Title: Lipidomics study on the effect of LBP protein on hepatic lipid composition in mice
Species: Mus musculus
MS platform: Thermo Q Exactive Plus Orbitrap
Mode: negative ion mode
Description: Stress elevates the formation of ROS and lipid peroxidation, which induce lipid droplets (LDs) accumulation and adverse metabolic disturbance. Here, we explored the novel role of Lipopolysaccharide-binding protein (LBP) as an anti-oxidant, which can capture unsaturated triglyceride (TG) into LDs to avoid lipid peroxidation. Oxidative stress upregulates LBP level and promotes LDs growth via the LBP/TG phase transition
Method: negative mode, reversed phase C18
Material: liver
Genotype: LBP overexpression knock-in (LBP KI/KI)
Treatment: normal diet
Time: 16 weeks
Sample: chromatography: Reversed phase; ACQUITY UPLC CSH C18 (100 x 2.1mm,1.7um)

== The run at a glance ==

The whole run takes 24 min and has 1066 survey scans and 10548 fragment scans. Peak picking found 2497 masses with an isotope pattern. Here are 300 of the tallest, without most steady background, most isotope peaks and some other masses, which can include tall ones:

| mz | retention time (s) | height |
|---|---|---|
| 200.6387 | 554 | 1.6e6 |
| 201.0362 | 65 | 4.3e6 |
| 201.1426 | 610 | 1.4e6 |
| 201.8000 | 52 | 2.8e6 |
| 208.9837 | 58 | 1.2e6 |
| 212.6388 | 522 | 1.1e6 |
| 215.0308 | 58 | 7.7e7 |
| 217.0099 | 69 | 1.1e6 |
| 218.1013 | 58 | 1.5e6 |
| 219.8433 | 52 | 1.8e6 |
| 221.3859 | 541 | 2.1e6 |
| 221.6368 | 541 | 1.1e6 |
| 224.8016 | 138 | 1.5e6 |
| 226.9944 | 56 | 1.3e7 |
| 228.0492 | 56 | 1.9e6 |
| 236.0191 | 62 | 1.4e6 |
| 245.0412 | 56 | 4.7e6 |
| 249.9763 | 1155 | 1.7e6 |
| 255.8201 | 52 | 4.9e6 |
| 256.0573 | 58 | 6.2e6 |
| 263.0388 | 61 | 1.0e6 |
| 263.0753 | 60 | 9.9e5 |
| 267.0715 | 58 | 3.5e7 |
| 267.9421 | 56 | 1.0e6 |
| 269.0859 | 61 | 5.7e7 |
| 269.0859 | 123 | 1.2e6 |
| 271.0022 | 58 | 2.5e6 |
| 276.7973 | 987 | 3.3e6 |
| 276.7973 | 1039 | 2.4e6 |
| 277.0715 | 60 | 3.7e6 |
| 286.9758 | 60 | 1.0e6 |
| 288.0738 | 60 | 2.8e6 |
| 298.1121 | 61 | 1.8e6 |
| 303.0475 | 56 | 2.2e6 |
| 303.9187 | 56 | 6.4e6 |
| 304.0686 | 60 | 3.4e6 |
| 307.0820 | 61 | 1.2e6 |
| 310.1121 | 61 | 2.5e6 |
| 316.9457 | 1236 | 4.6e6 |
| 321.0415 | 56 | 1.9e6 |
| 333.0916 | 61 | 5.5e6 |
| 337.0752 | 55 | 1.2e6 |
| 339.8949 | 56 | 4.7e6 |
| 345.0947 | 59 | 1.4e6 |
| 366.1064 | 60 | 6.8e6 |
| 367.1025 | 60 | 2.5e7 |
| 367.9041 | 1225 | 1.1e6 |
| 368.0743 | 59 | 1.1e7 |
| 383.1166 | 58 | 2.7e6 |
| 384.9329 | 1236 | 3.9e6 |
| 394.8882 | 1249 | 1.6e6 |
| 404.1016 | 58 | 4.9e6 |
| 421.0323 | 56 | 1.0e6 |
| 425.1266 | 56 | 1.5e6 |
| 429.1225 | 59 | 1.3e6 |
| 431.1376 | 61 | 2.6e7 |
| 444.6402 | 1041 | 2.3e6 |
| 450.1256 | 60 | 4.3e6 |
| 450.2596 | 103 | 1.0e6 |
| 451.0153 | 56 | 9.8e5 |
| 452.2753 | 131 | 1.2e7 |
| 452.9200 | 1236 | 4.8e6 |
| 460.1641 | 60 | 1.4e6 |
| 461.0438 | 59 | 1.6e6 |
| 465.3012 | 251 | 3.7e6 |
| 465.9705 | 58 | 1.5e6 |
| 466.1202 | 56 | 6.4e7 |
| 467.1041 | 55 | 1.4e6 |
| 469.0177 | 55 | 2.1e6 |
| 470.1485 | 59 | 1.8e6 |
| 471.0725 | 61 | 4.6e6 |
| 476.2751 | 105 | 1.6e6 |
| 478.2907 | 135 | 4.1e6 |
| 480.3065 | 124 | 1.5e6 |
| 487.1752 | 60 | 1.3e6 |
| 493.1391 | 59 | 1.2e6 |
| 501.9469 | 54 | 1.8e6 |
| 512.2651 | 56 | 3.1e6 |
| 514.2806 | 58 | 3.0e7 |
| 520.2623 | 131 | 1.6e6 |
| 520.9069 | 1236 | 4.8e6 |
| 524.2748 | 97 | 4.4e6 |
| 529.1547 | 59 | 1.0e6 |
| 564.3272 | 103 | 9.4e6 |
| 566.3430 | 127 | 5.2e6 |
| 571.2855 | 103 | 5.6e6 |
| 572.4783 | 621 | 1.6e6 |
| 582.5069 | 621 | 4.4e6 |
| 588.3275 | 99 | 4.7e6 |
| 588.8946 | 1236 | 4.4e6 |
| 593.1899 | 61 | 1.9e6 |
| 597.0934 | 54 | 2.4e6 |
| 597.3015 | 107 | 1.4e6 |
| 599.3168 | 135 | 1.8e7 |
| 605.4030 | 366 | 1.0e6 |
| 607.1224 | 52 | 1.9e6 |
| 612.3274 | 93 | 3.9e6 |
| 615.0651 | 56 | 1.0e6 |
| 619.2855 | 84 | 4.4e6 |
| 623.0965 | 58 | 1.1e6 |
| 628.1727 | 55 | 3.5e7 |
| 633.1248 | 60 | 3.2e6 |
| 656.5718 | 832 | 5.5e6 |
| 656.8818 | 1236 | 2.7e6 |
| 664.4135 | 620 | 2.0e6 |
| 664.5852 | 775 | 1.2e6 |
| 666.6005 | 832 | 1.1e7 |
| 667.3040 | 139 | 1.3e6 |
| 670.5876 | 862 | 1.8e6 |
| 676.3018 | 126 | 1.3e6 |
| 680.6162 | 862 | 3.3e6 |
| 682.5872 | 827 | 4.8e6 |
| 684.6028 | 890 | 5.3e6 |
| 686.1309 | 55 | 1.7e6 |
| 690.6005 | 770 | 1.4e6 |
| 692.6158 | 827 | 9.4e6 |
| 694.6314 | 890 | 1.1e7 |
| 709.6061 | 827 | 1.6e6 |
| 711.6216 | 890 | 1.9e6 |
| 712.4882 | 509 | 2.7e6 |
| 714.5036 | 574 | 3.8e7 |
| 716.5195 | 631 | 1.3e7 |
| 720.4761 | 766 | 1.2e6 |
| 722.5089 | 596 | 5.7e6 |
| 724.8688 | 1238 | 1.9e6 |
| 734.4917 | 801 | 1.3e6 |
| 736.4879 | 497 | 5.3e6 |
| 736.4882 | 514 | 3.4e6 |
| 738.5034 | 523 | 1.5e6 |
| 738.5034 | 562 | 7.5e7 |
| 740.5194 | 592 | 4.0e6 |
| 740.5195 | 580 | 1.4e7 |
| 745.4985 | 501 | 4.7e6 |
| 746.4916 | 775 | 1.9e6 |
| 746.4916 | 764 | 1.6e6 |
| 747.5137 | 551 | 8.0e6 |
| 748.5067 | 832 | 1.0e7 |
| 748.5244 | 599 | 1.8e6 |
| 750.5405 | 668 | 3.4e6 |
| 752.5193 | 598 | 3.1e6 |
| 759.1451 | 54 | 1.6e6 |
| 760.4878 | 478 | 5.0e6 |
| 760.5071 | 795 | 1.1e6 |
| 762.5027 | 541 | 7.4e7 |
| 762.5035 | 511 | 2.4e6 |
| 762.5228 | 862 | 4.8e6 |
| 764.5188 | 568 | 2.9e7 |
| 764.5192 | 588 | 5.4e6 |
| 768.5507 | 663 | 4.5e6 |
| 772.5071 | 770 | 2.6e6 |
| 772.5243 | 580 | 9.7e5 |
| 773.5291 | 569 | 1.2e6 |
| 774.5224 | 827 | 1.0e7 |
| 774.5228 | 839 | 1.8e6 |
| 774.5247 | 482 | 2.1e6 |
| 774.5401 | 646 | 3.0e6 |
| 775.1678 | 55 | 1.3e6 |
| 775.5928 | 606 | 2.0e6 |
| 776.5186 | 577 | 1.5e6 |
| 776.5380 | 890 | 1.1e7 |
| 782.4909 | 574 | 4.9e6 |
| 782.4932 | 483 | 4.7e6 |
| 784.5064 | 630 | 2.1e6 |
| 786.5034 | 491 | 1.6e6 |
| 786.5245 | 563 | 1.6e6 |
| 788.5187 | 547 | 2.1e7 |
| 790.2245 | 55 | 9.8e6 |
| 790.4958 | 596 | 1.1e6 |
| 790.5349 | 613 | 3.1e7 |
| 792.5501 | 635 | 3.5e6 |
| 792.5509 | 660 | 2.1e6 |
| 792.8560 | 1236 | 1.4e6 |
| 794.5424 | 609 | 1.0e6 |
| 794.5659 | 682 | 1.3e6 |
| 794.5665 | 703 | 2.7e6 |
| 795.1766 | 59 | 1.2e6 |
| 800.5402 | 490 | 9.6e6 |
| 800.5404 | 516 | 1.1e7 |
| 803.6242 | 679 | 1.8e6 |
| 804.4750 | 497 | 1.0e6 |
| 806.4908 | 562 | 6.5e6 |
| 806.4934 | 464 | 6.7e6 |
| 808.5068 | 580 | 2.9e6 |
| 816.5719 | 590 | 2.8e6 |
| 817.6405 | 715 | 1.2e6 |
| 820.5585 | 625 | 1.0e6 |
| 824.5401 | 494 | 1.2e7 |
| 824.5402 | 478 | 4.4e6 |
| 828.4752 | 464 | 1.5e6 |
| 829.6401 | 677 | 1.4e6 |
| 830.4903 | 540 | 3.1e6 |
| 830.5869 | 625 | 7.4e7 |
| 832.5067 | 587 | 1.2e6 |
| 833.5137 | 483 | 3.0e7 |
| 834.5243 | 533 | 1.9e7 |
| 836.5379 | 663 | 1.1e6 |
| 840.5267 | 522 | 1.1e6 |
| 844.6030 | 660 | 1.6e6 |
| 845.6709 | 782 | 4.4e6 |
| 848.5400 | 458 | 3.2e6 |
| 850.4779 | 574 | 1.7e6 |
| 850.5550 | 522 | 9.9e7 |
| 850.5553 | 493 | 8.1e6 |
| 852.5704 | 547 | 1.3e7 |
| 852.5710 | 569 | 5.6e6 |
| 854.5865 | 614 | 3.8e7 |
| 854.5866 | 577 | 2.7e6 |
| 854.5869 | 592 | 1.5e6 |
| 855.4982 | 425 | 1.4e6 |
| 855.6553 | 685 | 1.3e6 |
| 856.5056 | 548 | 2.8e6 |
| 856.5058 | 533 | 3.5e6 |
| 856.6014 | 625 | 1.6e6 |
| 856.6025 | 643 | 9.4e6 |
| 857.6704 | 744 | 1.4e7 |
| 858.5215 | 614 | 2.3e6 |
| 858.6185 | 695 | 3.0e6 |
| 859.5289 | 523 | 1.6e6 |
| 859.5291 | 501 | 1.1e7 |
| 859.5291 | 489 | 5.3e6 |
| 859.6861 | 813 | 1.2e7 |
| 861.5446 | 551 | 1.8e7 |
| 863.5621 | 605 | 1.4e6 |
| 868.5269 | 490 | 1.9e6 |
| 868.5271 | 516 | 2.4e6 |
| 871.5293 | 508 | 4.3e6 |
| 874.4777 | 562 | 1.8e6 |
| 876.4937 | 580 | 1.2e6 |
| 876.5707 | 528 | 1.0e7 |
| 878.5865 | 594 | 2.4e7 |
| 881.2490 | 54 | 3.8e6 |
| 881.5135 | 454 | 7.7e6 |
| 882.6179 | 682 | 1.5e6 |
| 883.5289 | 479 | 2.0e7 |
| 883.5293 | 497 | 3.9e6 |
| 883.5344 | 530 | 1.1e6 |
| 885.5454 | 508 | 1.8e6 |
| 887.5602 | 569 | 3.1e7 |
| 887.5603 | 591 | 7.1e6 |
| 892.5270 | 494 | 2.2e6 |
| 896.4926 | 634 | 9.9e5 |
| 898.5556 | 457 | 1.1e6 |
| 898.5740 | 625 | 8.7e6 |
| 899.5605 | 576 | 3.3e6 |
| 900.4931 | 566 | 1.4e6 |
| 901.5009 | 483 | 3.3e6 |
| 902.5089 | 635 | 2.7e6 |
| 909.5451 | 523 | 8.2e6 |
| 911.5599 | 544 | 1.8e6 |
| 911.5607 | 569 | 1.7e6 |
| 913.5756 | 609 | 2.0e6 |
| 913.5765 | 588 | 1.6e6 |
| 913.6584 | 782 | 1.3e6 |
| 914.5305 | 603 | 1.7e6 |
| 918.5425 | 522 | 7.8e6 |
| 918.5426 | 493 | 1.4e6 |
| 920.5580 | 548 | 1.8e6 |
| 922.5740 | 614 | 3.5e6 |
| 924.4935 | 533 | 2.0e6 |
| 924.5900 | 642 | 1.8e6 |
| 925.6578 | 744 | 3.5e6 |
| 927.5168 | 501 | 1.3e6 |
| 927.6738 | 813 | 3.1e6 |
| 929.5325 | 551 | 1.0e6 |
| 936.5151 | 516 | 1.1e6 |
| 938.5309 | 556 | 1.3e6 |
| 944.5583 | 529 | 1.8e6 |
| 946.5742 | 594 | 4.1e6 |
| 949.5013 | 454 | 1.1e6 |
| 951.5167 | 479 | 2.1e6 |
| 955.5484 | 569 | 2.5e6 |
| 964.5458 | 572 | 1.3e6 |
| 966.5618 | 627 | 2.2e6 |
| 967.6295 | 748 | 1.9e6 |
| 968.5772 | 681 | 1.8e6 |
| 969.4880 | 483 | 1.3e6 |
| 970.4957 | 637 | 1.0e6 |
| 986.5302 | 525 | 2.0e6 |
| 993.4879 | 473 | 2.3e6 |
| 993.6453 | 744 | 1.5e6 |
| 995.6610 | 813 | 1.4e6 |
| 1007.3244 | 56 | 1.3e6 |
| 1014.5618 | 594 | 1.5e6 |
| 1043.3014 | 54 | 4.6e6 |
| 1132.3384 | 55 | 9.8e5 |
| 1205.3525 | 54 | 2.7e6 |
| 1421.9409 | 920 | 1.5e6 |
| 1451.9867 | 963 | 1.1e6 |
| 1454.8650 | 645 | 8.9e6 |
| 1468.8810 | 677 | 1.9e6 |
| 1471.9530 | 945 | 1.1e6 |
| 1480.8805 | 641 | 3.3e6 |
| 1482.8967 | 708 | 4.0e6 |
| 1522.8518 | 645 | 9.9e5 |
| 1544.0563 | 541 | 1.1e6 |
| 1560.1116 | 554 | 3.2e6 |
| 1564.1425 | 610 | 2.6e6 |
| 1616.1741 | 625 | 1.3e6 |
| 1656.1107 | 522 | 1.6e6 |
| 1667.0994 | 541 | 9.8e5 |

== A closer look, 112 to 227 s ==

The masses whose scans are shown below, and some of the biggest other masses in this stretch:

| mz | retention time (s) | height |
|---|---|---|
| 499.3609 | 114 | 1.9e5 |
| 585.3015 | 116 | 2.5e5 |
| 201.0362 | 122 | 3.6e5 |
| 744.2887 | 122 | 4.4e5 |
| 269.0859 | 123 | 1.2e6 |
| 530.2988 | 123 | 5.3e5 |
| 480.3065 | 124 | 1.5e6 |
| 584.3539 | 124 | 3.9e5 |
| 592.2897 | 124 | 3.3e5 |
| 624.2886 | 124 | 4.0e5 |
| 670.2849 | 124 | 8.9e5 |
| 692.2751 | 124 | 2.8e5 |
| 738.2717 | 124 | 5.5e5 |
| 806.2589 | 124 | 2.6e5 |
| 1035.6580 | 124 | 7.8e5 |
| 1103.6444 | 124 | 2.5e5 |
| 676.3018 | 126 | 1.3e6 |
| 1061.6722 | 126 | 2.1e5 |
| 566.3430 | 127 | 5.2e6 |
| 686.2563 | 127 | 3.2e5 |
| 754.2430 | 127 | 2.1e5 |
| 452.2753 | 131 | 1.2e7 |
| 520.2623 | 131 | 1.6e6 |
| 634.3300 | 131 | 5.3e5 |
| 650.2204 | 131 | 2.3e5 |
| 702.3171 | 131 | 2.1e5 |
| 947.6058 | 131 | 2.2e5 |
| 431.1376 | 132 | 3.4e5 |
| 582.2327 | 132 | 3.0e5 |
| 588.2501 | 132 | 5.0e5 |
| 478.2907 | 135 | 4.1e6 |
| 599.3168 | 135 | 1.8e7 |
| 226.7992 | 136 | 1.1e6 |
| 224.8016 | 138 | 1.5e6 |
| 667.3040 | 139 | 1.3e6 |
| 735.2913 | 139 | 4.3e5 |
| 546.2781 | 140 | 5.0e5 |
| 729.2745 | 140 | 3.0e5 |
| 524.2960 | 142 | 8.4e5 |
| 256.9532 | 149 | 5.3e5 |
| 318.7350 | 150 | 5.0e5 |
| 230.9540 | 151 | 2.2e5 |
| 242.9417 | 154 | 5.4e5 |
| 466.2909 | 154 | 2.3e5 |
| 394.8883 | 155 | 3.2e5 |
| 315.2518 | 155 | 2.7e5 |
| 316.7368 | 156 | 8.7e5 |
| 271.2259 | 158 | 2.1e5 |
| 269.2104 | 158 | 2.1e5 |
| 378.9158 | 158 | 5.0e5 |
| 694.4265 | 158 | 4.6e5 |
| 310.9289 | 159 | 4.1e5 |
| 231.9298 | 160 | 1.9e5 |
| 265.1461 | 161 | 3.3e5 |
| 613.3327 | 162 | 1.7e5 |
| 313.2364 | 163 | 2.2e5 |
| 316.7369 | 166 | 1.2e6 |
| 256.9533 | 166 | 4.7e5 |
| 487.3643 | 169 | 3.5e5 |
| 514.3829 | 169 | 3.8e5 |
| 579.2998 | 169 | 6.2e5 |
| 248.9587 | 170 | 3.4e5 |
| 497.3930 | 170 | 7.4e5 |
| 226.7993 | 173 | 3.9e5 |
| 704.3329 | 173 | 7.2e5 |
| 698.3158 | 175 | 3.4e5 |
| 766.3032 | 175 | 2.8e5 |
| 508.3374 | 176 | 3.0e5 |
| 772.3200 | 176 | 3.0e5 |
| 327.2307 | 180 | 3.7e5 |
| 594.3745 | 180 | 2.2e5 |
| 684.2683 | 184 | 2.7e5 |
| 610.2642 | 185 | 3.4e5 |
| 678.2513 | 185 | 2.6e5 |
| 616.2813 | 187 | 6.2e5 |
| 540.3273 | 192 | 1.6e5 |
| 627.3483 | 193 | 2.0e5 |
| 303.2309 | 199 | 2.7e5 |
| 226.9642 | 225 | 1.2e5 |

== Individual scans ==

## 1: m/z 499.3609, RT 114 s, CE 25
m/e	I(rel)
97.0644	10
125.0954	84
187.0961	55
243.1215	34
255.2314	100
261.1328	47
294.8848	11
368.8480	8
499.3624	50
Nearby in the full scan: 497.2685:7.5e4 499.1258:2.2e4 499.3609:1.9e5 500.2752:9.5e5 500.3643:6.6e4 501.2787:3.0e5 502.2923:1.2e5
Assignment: Ion formula C28H51O7-; adduct and structure open. Estimated probability 1.00. Class: Glycerolipids.
Annotated peaks:
97.0644 C6H9O-
125.0954 C8H13O-
187.0961 C9H15O4-
243.1215 C12H19O5-
255.2314 C16H31O2-
261.1328 C12H21O6-
499.3624 C28H51O7- (precursor)

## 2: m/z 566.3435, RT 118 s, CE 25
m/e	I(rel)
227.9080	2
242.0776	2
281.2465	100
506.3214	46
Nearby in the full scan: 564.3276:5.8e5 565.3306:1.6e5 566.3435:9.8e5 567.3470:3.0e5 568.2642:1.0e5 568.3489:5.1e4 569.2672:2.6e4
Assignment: [M+HCOO]- of LPC 18:1, C26H52NO7P (rule-based lipid annotation).
Annotated peaks:
281.2465 C18H33O2-
506.3214 C25H49NO7P-

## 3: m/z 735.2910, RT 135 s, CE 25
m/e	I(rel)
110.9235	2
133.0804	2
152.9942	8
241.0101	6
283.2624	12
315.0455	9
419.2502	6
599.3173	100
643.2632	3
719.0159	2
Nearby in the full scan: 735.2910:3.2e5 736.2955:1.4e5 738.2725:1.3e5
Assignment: Candidate ion formulas, none certain: C28H52N2O18P- 0.11. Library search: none.

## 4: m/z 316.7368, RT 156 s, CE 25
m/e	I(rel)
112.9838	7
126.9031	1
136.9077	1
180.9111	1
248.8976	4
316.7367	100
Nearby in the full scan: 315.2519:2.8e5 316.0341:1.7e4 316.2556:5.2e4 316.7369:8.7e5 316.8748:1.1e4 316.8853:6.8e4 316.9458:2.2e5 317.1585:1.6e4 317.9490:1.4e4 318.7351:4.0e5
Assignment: Reads as inorganic or metal-containing ion. Estimated probability 0.80.

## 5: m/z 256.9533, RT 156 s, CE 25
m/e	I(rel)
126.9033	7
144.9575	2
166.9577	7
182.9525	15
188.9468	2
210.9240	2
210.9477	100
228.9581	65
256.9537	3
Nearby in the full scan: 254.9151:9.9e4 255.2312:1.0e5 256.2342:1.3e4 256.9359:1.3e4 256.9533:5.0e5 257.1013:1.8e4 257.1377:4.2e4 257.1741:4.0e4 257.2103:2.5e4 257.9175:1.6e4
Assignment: Reads as inorganic or metal-containing ion. Estimated probability 0.80.

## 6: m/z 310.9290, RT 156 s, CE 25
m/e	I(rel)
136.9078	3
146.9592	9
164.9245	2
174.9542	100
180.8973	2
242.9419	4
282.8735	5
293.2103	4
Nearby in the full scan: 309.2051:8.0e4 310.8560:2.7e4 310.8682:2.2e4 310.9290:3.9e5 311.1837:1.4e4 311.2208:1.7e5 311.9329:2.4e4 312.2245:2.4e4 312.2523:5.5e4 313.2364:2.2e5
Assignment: Reads as inorganic or metal-containing ion. Estimated probability 0.80.

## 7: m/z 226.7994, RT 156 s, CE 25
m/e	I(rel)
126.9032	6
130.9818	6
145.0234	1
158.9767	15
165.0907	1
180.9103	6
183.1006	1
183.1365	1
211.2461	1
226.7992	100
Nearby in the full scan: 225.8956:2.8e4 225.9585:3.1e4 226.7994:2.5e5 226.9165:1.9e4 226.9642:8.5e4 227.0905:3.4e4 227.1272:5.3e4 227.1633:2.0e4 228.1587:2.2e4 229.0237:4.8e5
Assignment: Reads as inorganic or metal-containing ion. Estimated probability 0.80.

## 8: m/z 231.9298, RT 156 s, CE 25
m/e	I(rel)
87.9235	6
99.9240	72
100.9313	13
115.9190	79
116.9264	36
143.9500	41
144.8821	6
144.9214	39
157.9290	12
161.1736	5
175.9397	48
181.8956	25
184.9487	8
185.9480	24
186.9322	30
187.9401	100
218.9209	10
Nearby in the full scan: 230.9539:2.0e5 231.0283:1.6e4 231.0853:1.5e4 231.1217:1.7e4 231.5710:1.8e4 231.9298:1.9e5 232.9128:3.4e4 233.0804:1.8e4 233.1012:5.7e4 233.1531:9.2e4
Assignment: Reads as inorganic or metal-containing ion. Estimated probability 0.80.

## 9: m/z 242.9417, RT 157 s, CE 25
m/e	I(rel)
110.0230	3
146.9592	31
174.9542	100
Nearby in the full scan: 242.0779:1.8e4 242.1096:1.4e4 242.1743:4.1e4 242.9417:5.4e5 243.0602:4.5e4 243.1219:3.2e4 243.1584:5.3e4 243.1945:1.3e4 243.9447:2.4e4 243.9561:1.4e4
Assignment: Reads as inorganic or metal-containing ion. A better scan would help confirm this. Estimated probability 0.78.

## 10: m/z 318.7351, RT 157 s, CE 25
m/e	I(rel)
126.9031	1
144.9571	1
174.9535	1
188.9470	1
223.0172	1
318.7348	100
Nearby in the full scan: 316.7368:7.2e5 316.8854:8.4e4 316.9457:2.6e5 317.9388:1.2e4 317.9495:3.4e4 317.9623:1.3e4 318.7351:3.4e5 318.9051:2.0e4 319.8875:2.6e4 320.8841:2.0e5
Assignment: Reads as inorganic or metal-containing ion. Estimated probability 0.80.

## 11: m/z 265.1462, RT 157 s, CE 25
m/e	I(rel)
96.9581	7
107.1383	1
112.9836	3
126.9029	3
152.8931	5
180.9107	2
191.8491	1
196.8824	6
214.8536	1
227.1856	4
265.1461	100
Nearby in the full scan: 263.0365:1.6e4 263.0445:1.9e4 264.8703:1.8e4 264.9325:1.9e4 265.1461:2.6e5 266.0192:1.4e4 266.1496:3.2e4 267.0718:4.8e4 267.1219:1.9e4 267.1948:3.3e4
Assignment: Reads as inorganic or metal-containing ion. Estimated probability 0.80.

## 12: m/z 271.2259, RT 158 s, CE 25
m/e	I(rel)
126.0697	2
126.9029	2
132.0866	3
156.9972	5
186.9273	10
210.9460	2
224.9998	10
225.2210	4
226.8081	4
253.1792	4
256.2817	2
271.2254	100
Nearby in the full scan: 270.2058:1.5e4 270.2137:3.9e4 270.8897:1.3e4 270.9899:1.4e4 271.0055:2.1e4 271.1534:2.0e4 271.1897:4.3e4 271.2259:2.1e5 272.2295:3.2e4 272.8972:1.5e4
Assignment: Ion formula probably C16H31O3-.

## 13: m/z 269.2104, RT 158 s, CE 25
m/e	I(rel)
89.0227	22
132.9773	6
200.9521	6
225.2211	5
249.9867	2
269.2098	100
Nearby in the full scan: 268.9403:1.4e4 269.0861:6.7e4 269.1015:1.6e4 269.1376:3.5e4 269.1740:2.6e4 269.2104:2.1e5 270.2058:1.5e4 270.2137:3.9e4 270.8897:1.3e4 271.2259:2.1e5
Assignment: Ion formula probably C16H29O3-. A better scan would help confirm this.

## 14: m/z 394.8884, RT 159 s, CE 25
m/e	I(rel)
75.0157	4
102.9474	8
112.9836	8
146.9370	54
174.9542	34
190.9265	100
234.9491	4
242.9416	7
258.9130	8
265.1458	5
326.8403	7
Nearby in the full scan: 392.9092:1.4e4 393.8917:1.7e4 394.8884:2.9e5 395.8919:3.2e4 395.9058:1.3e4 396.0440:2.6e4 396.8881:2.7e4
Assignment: Reads as inorganic or metal-containing ion. Estimated probability 0.80.

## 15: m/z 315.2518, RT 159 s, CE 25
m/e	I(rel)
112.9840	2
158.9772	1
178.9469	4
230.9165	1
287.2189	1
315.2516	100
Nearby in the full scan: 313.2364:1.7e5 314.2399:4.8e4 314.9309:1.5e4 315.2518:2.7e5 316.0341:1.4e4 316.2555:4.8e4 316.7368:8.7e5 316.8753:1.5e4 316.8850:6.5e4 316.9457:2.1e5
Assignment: Ion formula probably C18H35O4-. A better scan would help confirm this.

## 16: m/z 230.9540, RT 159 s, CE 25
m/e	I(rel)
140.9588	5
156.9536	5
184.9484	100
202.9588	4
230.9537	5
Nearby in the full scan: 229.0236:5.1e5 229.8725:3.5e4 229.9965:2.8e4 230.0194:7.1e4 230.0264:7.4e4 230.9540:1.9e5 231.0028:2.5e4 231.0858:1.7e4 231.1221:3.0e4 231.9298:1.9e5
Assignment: Reads as inorganic or metal-containing ion. Estimated probability 0.80.

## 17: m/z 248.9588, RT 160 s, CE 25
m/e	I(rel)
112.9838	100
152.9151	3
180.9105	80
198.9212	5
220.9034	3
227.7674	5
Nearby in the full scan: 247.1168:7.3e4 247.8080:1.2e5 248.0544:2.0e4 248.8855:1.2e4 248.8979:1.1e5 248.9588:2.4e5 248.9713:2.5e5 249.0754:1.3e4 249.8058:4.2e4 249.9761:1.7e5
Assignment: Ion formula probably C10H2O6P-. Possibly formed in the source. Much of the strong signal is not assigned to this ion. The spectrum may be mixed.

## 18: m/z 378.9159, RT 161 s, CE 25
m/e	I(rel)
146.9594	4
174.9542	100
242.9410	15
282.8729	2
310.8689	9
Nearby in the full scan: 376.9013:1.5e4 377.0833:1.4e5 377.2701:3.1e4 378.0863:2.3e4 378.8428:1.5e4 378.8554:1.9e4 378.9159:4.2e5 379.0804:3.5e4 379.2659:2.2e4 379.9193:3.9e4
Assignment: Reads as inorganic or metal-containing ion. Estimated probability 0.80.

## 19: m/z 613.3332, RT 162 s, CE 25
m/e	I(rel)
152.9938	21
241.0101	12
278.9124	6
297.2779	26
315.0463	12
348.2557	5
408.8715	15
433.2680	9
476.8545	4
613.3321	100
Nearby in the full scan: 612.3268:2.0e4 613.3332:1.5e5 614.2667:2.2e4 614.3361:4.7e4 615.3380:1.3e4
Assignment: Ion formula probably C31H51NO9P-. The selected precursor is its M+1 isotope peak. Estimated probability 0.67.

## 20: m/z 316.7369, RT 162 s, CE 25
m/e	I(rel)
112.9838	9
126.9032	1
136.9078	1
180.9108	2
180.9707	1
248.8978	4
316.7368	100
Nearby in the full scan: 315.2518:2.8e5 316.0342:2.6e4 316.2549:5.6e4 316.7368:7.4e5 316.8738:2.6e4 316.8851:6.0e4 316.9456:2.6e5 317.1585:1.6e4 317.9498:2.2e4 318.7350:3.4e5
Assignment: Reads as inorganic or metal-containing ion. Estimated probability 0.80.

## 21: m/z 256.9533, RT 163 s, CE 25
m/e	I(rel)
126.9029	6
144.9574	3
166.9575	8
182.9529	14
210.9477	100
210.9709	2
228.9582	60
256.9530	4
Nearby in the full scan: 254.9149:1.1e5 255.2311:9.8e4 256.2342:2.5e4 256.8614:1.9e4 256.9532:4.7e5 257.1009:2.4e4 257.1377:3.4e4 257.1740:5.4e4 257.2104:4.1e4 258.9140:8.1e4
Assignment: Reads as inorganic or metal-containing ion. Estimated probability 0.80.

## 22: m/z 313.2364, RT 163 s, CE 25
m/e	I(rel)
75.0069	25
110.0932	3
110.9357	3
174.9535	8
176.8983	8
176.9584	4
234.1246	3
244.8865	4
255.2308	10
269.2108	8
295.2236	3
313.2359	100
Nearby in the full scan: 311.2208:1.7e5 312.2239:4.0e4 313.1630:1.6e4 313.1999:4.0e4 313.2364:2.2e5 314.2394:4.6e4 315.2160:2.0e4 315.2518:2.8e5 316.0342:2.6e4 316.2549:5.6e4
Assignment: Ion formula probably C18H33O4-.

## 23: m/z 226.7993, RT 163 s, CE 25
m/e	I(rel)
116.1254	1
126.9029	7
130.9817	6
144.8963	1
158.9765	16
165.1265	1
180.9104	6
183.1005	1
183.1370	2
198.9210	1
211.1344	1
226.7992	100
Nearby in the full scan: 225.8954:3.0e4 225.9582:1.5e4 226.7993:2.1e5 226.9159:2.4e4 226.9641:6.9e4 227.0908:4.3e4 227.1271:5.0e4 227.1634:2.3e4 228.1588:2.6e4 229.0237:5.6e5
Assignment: Reads as inorganic or metal-containing ion. Estimated probability 0.80.

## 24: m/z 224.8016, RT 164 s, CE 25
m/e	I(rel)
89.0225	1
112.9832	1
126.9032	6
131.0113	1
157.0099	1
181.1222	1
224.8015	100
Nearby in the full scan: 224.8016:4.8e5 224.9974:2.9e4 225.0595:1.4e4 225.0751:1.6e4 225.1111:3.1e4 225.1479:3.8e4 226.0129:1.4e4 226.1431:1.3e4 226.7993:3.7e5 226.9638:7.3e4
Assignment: Reads as inorganic or metal-containing ion. A better scan would help confirm this. Estimated probability 0.78.

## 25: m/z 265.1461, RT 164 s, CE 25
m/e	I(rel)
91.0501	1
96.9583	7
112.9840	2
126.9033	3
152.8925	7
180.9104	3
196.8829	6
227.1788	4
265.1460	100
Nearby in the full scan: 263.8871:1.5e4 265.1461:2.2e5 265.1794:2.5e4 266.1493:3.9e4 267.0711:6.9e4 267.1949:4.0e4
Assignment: Reads as inorganic or metal-containing ion. Estimated probability 0.80.

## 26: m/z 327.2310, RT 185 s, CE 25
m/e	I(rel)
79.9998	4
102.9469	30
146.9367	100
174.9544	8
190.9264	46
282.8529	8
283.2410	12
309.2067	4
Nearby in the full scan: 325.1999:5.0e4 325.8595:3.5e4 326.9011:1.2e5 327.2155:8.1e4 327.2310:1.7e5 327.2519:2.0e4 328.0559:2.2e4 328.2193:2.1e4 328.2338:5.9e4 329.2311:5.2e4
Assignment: Ion formula C22H31O2-; adduct and structure open. A better scan would help confirm this. Much of the strong signal is not assigned to this ion. The spectrum may be mixed.

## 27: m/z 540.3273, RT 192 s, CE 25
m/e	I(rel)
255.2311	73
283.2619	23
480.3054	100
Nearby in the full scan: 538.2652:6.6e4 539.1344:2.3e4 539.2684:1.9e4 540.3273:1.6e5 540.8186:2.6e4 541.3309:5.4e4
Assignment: Likely the lipid LPC 16:0 (C24H50NO7P, [M+HCOO]-). Estimated probability 0.77.
Annotated peaks:
255.2311 C16H31O2-
283.2619 C18H35O2-
480.3054 C23H47NO7P-

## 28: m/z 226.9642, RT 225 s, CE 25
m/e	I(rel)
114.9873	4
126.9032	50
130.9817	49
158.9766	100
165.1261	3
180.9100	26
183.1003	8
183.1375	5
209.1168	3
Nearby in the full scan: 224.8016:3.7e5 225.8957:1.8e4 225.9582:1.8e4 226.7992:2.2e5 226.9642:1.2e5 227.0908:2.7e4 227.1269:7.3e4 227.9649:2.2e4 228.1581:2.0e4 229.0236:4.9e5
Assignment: Reads as inorganic or metal-containing ion. Estimated probability 0.80. The spectrum may be mixed.

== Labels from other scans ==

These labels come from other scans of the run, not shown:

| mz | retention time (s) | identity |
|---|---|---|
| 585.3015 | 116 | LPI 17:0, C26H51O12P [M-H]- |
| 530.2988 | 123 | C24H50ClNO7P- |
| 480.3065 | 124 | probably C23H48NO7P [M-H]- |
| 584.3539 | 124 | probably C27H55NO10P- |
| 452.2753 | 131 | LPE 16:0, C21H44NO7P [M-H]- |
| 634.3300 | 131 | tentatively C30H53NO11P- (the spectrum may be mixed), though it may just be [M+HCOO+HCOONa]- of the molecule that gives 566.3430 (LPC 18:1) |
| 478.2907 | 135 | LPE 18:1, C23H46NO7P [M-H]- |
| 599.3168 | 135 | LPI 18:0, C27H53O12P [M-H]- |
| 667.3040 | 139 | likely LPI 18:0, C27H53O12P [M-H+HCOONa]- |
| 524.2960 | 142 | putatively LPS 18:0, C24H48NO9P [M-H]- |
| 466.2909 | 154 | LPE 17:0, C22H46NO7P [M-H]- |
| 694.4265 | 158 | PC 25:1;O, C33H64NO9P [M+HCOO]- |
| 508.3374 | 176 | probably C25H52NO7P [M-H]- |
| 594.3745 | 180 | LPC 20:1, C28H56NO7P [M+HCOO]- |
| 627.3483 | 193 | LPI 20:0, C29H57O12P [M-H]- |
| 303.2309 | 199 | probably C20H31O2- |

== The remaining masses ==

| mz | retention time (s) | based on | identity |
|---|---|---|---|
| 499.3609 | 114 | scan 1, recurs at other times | C28H51O7- (perhaps background, or a peak's tail) |
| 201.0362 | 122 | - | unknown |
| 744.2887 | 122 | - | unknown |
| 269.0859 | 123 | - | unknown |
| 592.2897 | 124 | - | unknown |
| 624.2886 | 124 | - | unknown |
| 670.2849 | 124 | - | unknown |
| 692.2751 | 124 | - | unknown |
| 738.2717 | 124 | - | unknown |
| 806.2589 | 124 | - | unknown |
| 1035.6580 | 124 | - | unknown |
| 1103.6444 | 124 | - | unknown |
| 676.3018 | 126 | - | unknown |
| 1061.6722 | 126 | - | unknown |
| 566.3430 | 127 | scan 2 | LPC 18:1, C26H52NO7P [M+HCOO]- |
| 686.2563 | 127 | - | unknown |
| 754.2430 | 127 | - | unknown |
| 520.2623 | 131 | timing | probably [M-H+HCOONa]- of the molecule that gives 452.2753 (LPE 16:0) |
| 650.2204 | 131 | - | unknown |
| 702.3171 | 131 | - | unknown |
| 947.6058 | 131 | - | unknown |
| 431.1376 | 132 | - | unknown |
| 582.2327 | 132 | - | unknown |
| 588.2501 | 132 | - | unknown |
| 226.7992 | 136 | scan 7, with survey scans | probably an isotope peak of 224.8016 |
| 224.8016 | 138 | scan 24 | probably an inorganic or metal-containing ion |
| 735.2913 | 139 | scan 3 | unknown |
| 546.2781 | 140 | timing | probably [M+Na-2H]- of the molecule that gives 524.2960 (putatively LPS 18:0) |
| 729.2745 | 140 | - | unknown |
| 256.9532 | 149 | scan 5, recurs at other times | probably an inorganic or metal-containing ion (perhaps background, or a peak's tail) |
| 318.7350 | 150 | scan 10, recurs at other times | probably an inorganic or metal-containing ion (perhaps background, or a peak's tail) |
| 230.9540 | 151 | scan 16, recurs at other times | probably an inorganic or metal-containing ion (perhaps background, or a peak's tail) |
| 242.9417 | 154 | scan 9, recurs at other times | probably an inorganic or metal-containing ion (perhaps background, or a peak's tail) |
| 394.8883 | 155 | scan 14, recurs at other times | probably an inorganic or metal-containing ion (perhaps background, or a peak's tail) |
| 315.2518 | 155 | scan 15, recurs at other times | tentatively C18H35O4- (perhaps background, or a peak's tail) |
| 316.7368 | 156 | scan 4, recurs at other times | probably an inorganic or metal-containing ion (perhaps background, or a peak's tail) |
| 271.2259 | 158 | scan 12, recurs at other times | tentatively C16H31O3- (perhaps background, or a peak's tail) |
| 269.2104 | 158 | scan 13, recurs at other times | tentatively C16H29O3- (perhaps background, or a peak's tail) |
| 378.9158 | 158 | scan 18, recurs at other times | probably an inorganic or metal-containing ion (perhaps background, or a peak's tail) |
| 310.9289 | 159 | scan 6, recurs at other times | probably an inorganic or metal-containing ion (perhaps background, or a peak's tail) |
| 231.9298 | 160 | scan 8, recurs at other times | probably an inorganic or metal-containing ion (perhaps background, or a peak's tail) |
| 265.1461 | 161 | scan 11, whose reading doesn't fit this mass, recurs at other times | unknown (perhaps background, or a peak's tail) |
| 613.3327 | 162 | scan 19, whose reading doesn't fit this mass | unknown |
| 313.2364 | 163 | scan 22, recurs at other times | tentatively C18H33O4- (perhaps background, or a peak's tail) |
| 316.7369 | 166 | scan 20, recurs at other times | probably an inorganic or metal-containing ion (perhaps background, or a peak's tail) |
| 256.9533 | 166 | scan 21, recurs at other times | probably an inorganic or metal-containing ion (perhaps background, or a peak's tail) |
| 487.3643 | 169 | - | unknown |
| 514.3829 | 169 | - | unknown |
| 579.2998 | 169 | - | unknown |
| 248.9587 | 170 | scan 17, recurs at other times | tentatively C10H2O6P- (the spectrum may be mixed) (perhaps background, or a peak's tail) |
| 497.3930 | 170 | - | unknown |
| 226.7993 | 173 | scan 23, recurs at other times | probably an inorganic or metal-containing ion (perhaps background, or a peak's tail) |
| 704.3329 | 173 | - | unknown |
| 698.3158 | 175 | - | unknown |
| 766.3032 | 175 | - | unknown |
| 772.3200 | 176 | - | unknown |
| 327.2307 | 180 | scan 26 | probably C22H31O2- (the spectrum may be mixed) |
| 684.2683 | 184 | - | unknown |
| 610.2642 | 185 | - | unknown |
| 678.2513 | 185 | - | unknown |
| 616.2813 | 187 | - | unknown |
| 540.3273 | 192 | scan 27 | likely LPC 16:0, C24H50NO7P [M+HCOO]- |
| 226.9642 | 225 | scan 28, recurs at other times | probably an inorganic or metal-containing ion (perhaps background, or a peak's tail) |

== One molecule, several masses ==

- At 131 s, 2 masses probably come from one molecule, LPE 16:0 (C21H44NO7P): 452.2753 [M-H]- and 520.2623 [M-H+HCOONa]-.
- At 142 s, 2 masses probably come from one molecule, putatively LPS 18:0 (C24H48NO9P): 524.2960 [M-H]- and 546.2781 [M+Na-2H]-.